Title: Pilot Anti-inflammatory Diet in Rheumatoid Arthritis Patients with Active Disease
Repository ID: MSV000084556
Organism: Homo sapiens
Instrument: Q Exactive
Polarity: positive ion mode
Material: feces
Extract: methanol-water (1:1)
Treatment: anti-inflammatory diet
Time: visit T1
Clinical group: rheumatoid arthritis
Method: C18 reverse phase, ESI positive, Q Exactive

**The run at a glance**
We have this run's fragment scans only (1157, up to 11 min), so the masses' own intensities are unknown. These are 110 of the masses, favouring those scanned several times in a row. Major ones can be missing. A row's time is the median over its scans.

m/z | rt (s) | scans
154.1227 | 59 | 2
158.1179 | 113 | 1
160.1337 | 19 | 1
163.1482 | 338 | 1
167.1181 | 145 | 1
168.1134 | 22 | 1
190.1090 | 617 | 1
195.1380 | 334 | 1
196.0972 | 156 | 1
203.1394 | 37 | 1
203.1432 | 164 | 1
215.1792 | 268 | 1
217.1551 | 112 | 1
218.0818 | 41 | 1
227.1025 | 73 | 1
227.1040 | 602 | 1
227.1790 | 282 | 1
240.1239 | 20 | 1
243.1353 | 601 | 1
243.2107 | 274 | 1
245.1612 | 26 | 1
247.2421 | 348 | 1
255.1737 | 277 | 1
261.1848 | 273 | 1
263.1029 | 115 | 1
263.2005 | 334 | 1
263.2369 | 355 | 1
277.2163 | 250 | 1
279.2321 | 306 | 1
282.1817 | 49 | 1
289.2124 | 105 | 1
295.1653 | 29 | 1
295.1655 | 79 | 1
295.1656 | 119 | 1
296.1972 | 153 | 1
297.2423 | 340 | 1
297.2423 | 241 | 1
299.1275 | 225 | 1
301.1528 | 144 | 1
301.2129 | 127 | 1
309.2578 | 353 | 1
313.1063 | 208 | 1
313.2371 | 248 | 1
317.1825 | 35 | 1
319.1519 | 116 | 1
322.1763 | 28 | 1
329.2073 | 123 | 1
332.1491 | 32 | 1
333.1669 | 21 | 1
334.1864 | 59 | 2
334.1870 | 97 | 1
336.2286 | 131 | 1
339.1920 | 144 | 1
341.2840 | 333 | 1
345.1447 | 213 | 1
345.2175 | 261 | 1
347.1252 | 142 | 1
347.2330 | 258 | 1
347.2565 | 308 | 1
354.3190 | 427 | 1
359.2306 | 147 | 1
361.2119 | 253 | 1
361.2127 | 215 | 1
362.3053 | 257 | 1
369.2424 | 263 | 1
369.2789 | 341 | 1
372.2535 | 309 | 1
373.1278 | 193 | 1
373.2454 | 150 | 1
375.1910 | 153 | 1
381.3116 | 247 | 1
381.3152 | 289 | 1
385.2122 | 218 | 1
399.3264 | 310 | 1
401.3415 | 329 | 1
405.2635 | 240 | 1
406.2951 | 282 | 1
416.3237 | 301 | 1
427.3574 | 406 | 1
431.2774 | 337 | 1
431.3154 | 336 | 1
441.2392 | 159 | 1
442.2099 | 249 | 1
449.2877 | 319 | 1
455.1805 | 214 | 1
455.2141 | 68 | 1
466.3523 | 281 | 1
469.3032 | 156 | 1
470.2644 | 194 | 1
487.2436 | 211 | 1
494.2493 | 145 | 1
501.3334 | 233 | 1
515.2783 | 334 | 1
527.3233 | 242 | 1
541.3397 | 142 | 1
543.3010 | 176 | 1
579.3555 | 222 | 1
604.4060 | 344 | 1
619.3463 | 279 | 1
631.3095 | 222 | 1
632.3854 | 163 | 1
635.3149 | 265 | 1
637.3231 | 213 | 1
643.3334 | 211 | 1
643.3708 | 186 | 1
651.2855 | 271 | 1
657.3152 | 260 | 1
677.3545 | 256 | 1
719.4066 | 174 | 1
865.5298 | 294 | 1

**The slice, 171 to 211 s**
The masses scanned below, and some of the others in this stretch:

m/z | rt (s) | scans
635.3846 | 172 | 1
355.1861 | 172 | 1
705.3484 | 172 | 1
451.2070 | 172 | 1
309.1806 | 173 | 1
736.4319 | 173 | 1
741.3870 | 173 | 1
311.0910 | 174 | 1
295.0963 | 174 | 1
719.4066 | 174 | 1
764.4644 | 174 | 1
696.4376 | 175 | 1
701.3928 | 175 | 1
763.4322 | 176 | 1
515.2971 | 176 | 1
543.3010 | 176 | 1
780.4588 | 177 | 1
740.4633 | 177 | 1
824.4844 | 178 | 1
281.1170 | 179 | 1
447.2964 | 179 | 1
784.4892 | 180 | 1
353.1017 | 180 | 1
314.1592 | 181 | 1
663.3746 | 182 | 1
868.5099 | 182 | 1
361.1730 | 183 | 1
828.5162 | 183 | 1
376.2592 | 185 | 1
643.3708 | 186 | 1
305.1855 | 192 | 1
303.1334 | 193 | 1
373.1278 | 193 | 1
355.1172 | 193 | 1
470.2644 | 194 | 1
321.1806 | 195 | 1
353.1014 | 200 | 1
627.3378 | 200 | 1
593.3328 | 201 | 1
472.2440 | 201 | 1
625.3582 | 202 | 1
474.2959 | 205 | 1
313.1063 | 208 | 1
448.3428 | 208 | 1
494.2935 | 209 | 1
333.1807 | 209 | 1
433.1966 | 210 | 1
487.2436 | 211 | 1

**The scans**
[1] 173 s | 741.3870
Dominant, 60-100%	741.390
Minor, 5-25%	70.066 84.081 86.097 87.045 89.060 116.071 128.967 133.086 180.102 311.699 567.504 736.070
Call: Small ions: 116.071 C5H10NO2+, 89.060 C4H9O2+, 87.045 C4H7O2+, 86.097 C5H12N+, 84.081 C5H10N+, 70.066 C4H8N+. Often a marker: 89.060 (polyethylene glycol unit), 86.097 (leucine or isoleucine immonium), 84.081 (lysine or pipecolate immonium); isomers are possible. No formula scored well. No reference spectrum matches.

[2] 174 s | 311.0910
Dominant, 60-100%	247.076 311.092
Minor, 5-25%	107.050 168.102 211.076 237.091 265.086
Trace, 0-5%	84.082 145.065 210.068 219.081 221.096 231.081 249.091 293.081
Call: Likely formula C18H14O5 ([M+H]+, ion C18H15O5+).
Assigned peaks: 107.050 = C7H7O+; 211.076 = C14H11O2+ (C4H4O3 lost); 219.081 = C16H11O+ (C2H4O4 lost); 237.091 = C16H13O2+ (C2H2O3 lost); 247.076 = C17H11O2+ (CH2O2 + H2O lost); 249.091 = C17H13O2+ (CH2O3 lost); 265.086 = C17H13O3+ (CH2O2 lost); 311.092 = C18H15O5+ precursor

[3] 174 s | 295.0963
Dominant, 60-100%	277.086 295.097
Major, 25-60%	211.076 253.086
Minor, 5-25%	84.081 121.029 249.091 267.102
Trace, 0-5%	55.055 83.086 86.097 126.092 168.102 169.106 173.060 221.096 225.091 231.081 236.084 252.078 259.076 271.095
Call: The ion is C18H15O4+.
Assigned peaks: 121.029 = C7H5O2+ (C11H10O2 lost); 211.076 = C14H11O2+ (C4H4O2 lost); 249.091 = C17H13O2+ (CH2O2 lost); 253.086 = C16H13O3+ (C2H2O lost); 267.102 = C17H15O3+ (CO lost); 277.086 = C18H13O3+ (H2O lost); 295.097 = C18H15O4+ precursor

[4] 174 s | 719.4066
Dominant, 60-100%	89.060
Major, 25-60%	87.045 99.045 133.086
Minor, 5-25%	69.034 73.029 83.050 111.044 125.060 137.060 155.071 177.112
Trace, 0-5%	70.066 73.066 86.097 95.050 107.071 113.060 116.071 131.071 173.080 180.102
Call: Tentative composition C32H63O17+. Another ion of the same compound would help confirm this.
Assigned peaks: 69.034 = C4H5O+; 73.029 = C3H5O2+; 83.050 = C5H7O+; 87.045 = C4H7O2+; 89.060 = C4H9O2+; 95.050 = C6H7O+; 99.045 = C5H7O2+; 107.071 = C4H11O3+; 111.044 = C6H7O2+; 125.060 = C7H9O2+; 131.071 = C6H11O3+; 133.086 = C6H13O3+; 137.060 = C8H9O2+; 155.071 = C8H11O3+; 177.112 = C8H17O4+

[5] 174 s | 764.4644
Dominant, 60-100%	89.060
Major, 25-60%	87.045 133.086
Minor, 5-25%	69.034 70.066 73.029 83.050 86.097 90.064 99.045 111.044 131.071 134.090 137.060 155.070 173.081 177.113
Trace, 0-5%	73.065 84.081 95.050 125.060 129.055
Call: Small ions: 133.086 C6H13O3+, 131.071 C6H11O3+, 111.044 C6H7O2+, 99.045 C5H7O2+, 89.060 C4H9O2+, 87.045 C4H7O2+, 86.097 C5H12N+, 83.050 C5H7O+, 73.029 C3H5O2+, 70.066 C4H8N+, 69.034 C4H5O+. Often a marker: 133.086 (polyethylene glycol unit), 89.060 (polyethylene glycol unit); isomers are possible. No formula scored well. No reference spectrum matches.

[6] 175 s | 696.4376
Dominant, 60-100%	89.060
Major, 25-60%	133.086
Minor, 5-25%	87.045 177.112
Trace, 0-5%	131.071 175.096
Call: [M+NH4]+ of C30H62O16, probably HO-PEG15-OH, OCCOCCOCCOCCOCCOCCOCCOCCOCCOCCOCCOCCOCCOCCOCCO. Class: Organooxygen compounds.
Assigned peaks: 87.045 = C4H7O2+; 89.060 = C4H9O2+ (*CCOCCO); 133.086 = C6H13O3+ (*CCOCCOCCO); 177.112 = C8H17O4+ (*CCOCCOCCOCCO)
Structure candidates for C30H62O16 [M+NH4]+, most likely first: 89% HO-PEG15-OH, OCCOCCOCCOCCOCCOCCOCCOCCOCCOCCOCCOCCOCCOCCOCCO; 11% other

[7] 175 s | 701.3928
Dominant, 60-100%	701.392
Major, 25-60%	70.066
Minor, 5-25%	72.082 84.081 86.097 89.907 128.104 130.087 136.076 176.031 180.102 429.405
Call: Comes out with scan 6, and the two masses fit one molecule, C30H62O16, as [M+NH4]+ there and [M+Na]+ here. Without that clue: Small ions: 130.087 C6H12NO2+, 86.097 C5H12N+, 84.081 C5H10N+, 72.082 C4H10N+, 70.066 C4H8N+. Often a marker: 86.097 (leucine or isoleucine immonium), 84.081 (lysine or pipecolate immonium), 70.066 (proline immonium); isomers are possible. No formula scored well. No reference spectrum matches.

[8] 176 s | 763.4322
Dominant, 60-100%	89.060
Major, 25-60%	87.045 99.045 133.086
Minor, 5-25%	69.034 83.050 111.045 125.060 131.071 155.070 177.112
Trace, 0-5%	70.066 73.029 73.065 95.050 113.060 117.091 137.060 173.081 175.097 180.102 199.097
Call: Small ions: 133.086 C6H13O3+, 131.071 C6H11O3+, 125.060 C7H9O2+, 111.045 C6H7O2+, 99.045 C5H7O2+, 89.060 C4H9O2+, 87.045 C4H7O2+, 83.050 C5H7O+, 69.034 C4H5O+. Often a marker: 133.086 (polyethylene glycol unit), 89.060 (polyethylene glycol unit); isomers are possible. No formula scored well. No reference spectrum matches.

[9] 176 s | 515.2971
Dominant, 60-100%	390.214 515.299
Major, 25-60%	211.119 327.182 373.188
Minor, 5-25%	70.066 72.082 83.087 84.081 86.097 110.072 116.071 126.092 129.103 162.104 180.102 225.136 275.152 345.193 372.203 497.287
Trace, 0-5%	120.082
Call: Small ions: 129.103 C6H13N2O+, 126.092 C7H12NO+, 116.071 C5H10NO2+, 86.097 C5H12N+, 84.081 C5H10N+, 70.066 C4H8N+. Often a marker: 86.097 (leucine or isoleucine immonium), 84.081 (lysine or pipecolate immonium), 70.066 (proline immonium); isomers are possible. No formula scored well. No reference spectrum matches.

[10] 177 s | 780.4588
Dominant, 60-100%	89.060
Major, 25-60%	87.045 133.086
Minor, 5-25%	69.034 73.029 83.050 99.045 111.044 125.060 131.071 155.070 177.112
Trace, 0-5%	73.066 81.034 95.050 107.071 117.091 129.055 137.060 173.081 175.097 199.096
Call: Small ions: 133.086 C6H13O3+, 131.071 C6H11O3+, 125.060 C7H9O2+, 111.044 C6H7O2+, 99.045 C5H7O2+, 89.060 C4H9O2+, 87.045 C4H7O2+, 83.050 C5H7O+, 73.029 C3H5O2+, 69.034 C4H5O+. Often a marker: 133.086 (polyethylene glycol unit), 89.060 (polyethylene glycol unit); isomers are possible. No formula scored well. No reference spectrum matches.

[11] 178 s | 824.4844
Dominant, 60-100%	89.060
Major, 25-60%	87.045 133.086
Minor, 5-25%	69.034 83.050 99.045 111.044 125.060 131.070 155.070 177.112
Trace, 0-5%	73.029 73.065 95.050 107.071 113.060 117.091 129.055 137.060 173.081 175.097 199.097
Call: Tentative composition C36H74NO19+.
Assigned peaks: 69.034 = C4H5O+; 73.029 = C3H5O2+; 73.065 = C4H9O+; 83.050 = C5H7O+; 87.045 = C4H7O2+; 89.060 = C4H9O2+; 99.045 = C5H7O2+; 111.044 = C6H7O2+; 125.060 = C7H9O2+; 131.070 = C6H11O3+; 133.086 = C6H13O3+; 155.070 = C8H11O3+; 177.112 = C8H17O4+
Structure candidates for C36H70O19 [M+NH4]+, most likely first: 9% OCCOCCOCCOCCOCCOCCOCCOCCOC1COC2C(OCCOCCOCCOCCOCCOCCOCCO)COC12 (in silico); 3% OCCOCCOCCOCCOCCOCCOCCOCCOCCOC1COC2C(OCCOCCOCCOCCOCCOCCO)COC12 (in silico); 88% other

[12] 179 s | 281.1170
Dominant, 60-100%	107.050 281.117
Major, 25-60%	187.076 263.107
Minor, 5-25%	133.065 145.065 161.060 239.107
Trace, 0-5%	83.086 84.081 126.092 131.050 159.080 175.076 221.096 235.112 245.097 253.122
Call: The ion is C18H17O3+.
Assigned peaks: 107.050 = C7H7O+ (C11H10O2 lost); 133.065 = C9H9O+ (C9H8O2 lost); 145.065 = C10H9O+ (C8H8O2 lost); 159.080 = C11H11O+ (C7H6O2 lost); 161.060 = C10H9O2+ (C8H8O lost); 187.076 = C12H11O2+ (C6H6O lost); 235.112 = C17H15O+ (CH2O2 lost); 239.107 = C16H15O2+ (C2H2O lost); 263.107 = C18H15O2+ (H2O lost); 281.117 = C18H17O3+ precursor

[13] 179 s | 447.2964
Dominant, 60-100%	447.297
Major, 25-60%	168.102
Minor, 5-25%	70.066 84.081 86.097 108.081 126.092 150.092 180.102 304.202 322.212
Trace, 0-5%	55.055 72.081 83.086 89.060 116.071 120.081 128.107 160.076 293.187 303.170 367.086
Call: Tentative composition C24H39N4O4+.
Assigned peaks: 55.055 = C4H7+; 70.066 = C4H8N+; 72.081 = C4H10N+; 83.086 = C6H11+; 84.081 = C5H10N+; 86.097 = C5H12N+; 108.081 = C7H10N+; 116.071 = C5H10NO2+; 120.081 = C8H10N+; 126.092 = C7H12NO+; 128.107 = C7H14NO+; 150.092 = C9H12NO+; 160.076 = C10H10NO+; 168.102 = C9H14NO2+; 180.102 = C10H14NO2+; 293.187 = C16H25N2O3+ (C8H14N2O lost); 303.170 = C17H23N2O3+ (C7H16N2O lost); 304.202 = C17H26N3O2+ (C7H13NO2 lost); 322.212 = C17H28N3O3+ (C7H11NO lost); 447.297 = C24H39N4O4+ precursor

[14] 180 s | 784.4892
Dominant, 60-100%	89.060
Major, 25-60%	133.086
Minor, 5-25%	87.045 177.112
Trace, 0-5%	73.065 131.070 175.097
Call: [M+NH4]+ of C34H70O18, probably HO-PEG17-OH, OCCOCCOCCOCCOCCOCCOCCOCCOCCOCCOCCOCCOCCOCCOCCOCCOCCO. Class: Organooxygen compounds.
Assigned peaks: 87.045 = C4H7O2+; 89.060 = C4H9O2+ (*CCOCCO); 131.070 = C6H11O3+; 133.086 = C6H13O3+ (*CCOCCOCCO); 177.112 = C8H17O4+ (*CCOCCOCCOCCO)
Structure candidates for C34H70O18 [M+NH4]+, most likely first: 87% HO-PEG17-OH, OCCOCCOCCOCCOCCOCCOCCOCCOCCOCCOCCOCCOCCOCCOCCOCCOCCO; 13% other

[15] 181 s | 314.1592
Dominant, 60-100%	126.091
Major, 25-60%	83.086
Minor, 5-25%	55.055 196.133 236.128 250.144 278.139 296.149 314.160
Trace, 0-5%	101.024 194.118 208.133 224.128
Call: The ion is C15H24NO6+. Class: Carboxylic acids and derivatives.
Assigned peaks: 55.055 = C4H7+; 83.086 = C6H11+; 126.091 = C7H12NO+ (C8H12O5 lost); 196.133 = C11H18NO2+ (C4H6O4 lost); 236.128 = C13H18NO3+ (C2H6O3 lost); 250.144 = C14H20NO3+ (CH2O2 + H2O lost); 278.139 = C15H20NO4+ (2 H2O lost); 296.149 = C15H22NO5+ (H2O lost); 314.160 = C15H24NO6+ precursor

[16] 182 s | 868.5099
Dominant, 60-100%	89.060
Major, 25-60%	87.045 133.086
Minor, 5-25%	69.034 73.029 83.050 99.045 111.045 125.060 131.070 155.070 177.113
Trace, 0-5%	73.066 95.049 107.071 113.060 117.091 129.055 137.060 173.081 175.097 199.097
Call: Small ions: 133.086 C6H13O3+, 131.070 C6H11O3+, 125.060 C7H9O2+, 111.045 C6H7O2+, 99.045 C5H7O2+, 89.060 C4H9O2+, 87.045 C4H7O2+, 83.050 C5H7O+, 73.029 C3H5O2+, 69.034 C4H5O+. Often a marker: 133.086 (polyethylene glycol unit), 89.060 (polyethylene glycol unit); isomers are possible. No formula scored well. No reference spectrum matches.

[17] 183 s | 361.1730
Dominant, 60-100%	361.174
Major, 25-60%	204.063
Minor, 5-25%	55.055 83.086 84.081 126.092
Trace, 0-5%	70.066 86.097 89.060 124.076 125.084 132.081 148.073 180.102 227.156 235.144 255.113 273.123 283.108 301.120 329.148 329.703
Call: Small ions: 126.092 C7H12NO+, 84.081 C5H10N+, 83.086 C6H11+, 55.055 C4H7+. Often a marker: 84.081 (lysine or pipecolate immonium); isomers are possible. No formula scored well. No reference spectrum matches.

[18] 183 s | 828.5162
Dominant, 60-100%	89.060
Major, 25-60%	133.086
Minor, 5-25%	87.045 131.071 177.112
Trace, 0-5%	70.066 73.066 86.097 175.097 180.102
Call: [M+NH4]+ of C36H74O19, probably OCCOCCOCCOCCOCCOCCOCCOCCOCCOCCOCCOCCOCCOCCOCCOCCOCCOCCO. Class: Organooxygen compounds.
Assigned peaks: 87.045 = C4H7O2+; 89.060 = C4H9O2+ (*CCOCCO); 131.071 = C6H11O3+; 133.086 = C6H13O3+ (*CCOCCOCCO); 177.112 = C8H17O4+ (*CCOCCOCCOCCO)
Structure candidates for C36H74O19 [M+NH4]+, most likely first: 70% OCCOCCOCCOCCOCCOCCOCCOCCOCCOCCOCCOCCOCCOCCOCCOCCOCCOCCO; 30% other

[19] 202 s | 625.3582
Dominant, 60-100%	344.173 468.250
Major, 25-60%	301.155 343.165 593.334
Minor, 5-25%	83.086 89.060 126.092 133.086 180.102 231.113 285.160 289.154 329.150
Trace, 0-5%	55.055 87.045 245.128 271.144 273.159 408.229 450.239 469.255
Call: Likely formula C34H48N4O7 ([M+H]+, ion C34H49N4O7+). Class: Tetrapyrroles and derivatives.
Assigned peaks: 55.055 = C4H7+; 83.086 = C6H11+; 126.092 = C7H12NO+; 180.102 = C10H14NO2+; 231.113 = C13H15N2O2+; 285.160 = C17H21N2O2+; 289.154 = C16H21N2O3+; 301.155 = C17H21N2O3+; 329.150 = C18H21N2O4+; 343.165 = C19H23N2O4+; 344.173 = C19H24N2O4+•; 468.250 = C26H34N3O5+ (C8H15NO2 lost); 593.334 = C33H45N4O6+ (CH4O lost)

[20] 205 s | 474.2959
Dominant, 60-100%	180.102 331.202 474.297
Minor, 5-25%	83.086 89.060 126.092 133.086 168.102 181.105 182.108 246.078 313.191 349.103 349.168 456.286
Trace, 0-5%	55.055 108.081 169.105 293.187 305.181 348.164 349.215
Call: Neutral losses: H2O to 456.286. Small ions: 126.092 C7H12NO+, 108.081 C7H10N+, 89.060 C4H9O2+, 83.086 C6H11+, 55.055 C4H7+. Often a marker: 89.060 (polyethylene glycol unit); isomers are possible. No formula scored well. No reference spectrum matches.

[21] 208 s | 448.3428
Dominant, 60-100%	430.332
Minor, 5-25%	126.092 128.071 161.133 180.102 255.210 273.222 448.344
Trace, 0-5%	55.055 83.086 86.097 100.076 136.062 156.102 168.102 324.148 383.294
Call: The ion is C27H46NO4+. Class: Steroids and steroid derivatives.
Assigned peaks: 83.086 = C6H11+; 126.092 = C7H12NO+; 128.071 = C6H10NO2+; 161.133 = C12H17+; 180.102 = C10H14NO2+; 255.210 = C19H27+ (C8H19NO4 lost); 273.222 = C19H29O+ (C8H17NO3 lost); 430.332 = C27H44NO3+ (H2O lost); 448.344 = C27H46NO4+ precursor

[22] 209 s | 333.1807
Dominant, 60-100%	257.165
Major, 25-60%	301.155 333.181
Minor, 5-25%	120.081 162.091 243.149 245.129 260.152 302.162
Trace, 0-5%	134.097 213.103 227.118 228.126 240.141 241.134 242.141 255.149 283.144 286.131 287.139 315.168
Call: Likely formula C18H24N2O4 ([M+H]+, ion C18H25N2O4+).
Assigned peaks: 120.081 = C8H10N+; 162.091 = C10H12NO+ (C8H13NO3 lost); 243.149 = C15H19N2O+ (C3H6O3 lost); 245.129 = C14H17N2O2+ (C4H8O2 lost); 257.165 = C16H21N2O+ (C2H4O3 lost); 301.155 = C17H21N2O3+ (CH4O lost); 302.162 = C17H22N2O3+•; 333.181 = C18H25N2O4+ precursor

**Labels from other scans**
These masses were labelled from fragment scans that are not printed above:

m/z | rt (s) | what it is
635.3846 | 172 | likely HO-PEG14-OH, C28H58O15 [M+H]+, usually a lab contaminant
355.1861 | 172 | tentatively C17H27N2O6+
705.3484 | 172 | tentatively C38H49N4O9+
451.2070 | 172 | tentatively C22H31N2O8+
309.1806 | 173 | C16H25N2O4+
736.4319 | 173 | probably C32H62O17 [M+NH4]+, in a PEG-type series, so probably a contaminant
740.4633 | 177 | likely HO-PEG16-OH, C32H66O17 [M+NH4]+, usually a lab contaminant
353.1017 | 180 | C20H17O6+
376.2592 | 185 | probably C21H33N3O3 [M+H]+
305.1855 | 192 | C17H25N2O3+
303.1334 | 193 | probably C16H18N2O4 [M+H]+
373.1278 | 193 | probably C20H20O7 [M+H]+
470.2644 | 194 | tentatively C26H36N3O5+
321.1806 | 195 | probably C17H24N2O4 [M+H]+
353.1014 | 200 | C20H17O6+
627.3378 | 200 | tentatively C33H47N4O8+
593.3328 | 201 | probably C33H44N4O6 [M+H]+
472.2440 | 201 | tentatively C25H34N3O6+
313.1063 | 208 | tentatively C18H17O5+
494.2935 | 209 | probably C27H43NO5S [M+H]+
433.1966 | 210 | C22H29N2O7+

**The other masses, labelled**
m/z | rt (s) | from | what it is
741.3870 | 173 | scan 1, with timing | probably [M+Na]+ of the molecule that gives 736.4319 (C32H62O17), in a PEG-type series, so probably a contaminant
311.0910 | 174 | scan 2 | probably C18H14O5 [M+H]+
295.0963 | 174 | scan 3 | C18H15O4+
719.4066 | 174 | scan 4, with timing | probably [M+H]+ of the molecule that gives 736.4319 (C32H62O17), in a PEG-type series, so probably a contaminant
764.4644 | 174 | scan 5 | unassigned
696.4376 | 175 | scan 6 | likely HO-PEG15-OH, C30H62O16 [M+NH4]+, usually a lab contaminant
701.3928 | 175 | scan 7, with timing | probably [M+Na]+ of the molecule that gives 696.4376 (likely HO-PEG15-OH), usually a lab contaminant
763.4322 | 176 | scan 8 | unassigned
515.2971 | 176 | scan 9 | unassigned
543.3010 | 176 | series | likely an ethoxylated polymer, one of a series with steps of C2H4O
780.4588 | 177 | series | likely an ethoxylated polymer, one of a series with steps of C2H4O
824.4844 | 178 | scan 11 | tentatively C36H74NO19+, in a PEG-type series, so probably a contaminant
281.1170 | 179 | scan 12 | C18H17O3+
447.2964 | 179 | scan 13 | tentatively C24H39N4O4+
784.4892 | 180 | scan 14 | likely HO-PEG17-OH, C34H70O18 [M+NH4]+, usually a lab contaminant
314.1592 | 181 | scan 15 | C15H24NO6+
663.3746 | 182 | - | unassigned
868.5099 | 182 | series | likely an ethoxylated polymer, one of a series with steps of C2H4O
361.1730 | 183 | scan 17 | unassigned
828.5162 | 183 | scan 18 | likely OCCOCCOCCOCCOCCOCCOCCOCCOCCOCCOCCOCCOCCOCCOCCOCCOCCOCCO, C36H74O19 [M+NH4]+, usually a lab contaminant
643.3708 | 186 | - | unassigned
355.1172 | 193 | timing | probably [M+H-H2O]+ of the molecule that gives 373.1278 (C20H20O7)
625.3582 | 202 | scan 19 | probably C34H48N4O7 [M+H]+
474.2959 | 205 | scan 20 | unassigned
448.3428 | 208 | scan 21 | C27H46NO4+
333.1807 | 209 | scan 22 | probably C18H24N2O4 [M+H]+
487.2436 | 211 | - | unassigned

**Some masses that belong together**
- At 173 s, 3 masses probably come from one molecule, C32H62O17, in a PEG-type series, so probably a contaminant: 736.4319 [M+NH4]+, 719.4066 [M+H]+ and 741.3870 [M+Na]+.
- At 175 s, 2 masses probably come from one molecule, likely HO-PEG15-OH (C30H62O16), usually a lab contaminant: 696.4376 [M+NH4]+ and 701.3928 [M+Na]+.
- At 193 s, 2 masses probably come from one molecule, C20H20O7: 373.1278 [M+H]+ and 355.1172 [M+H-H2O]+.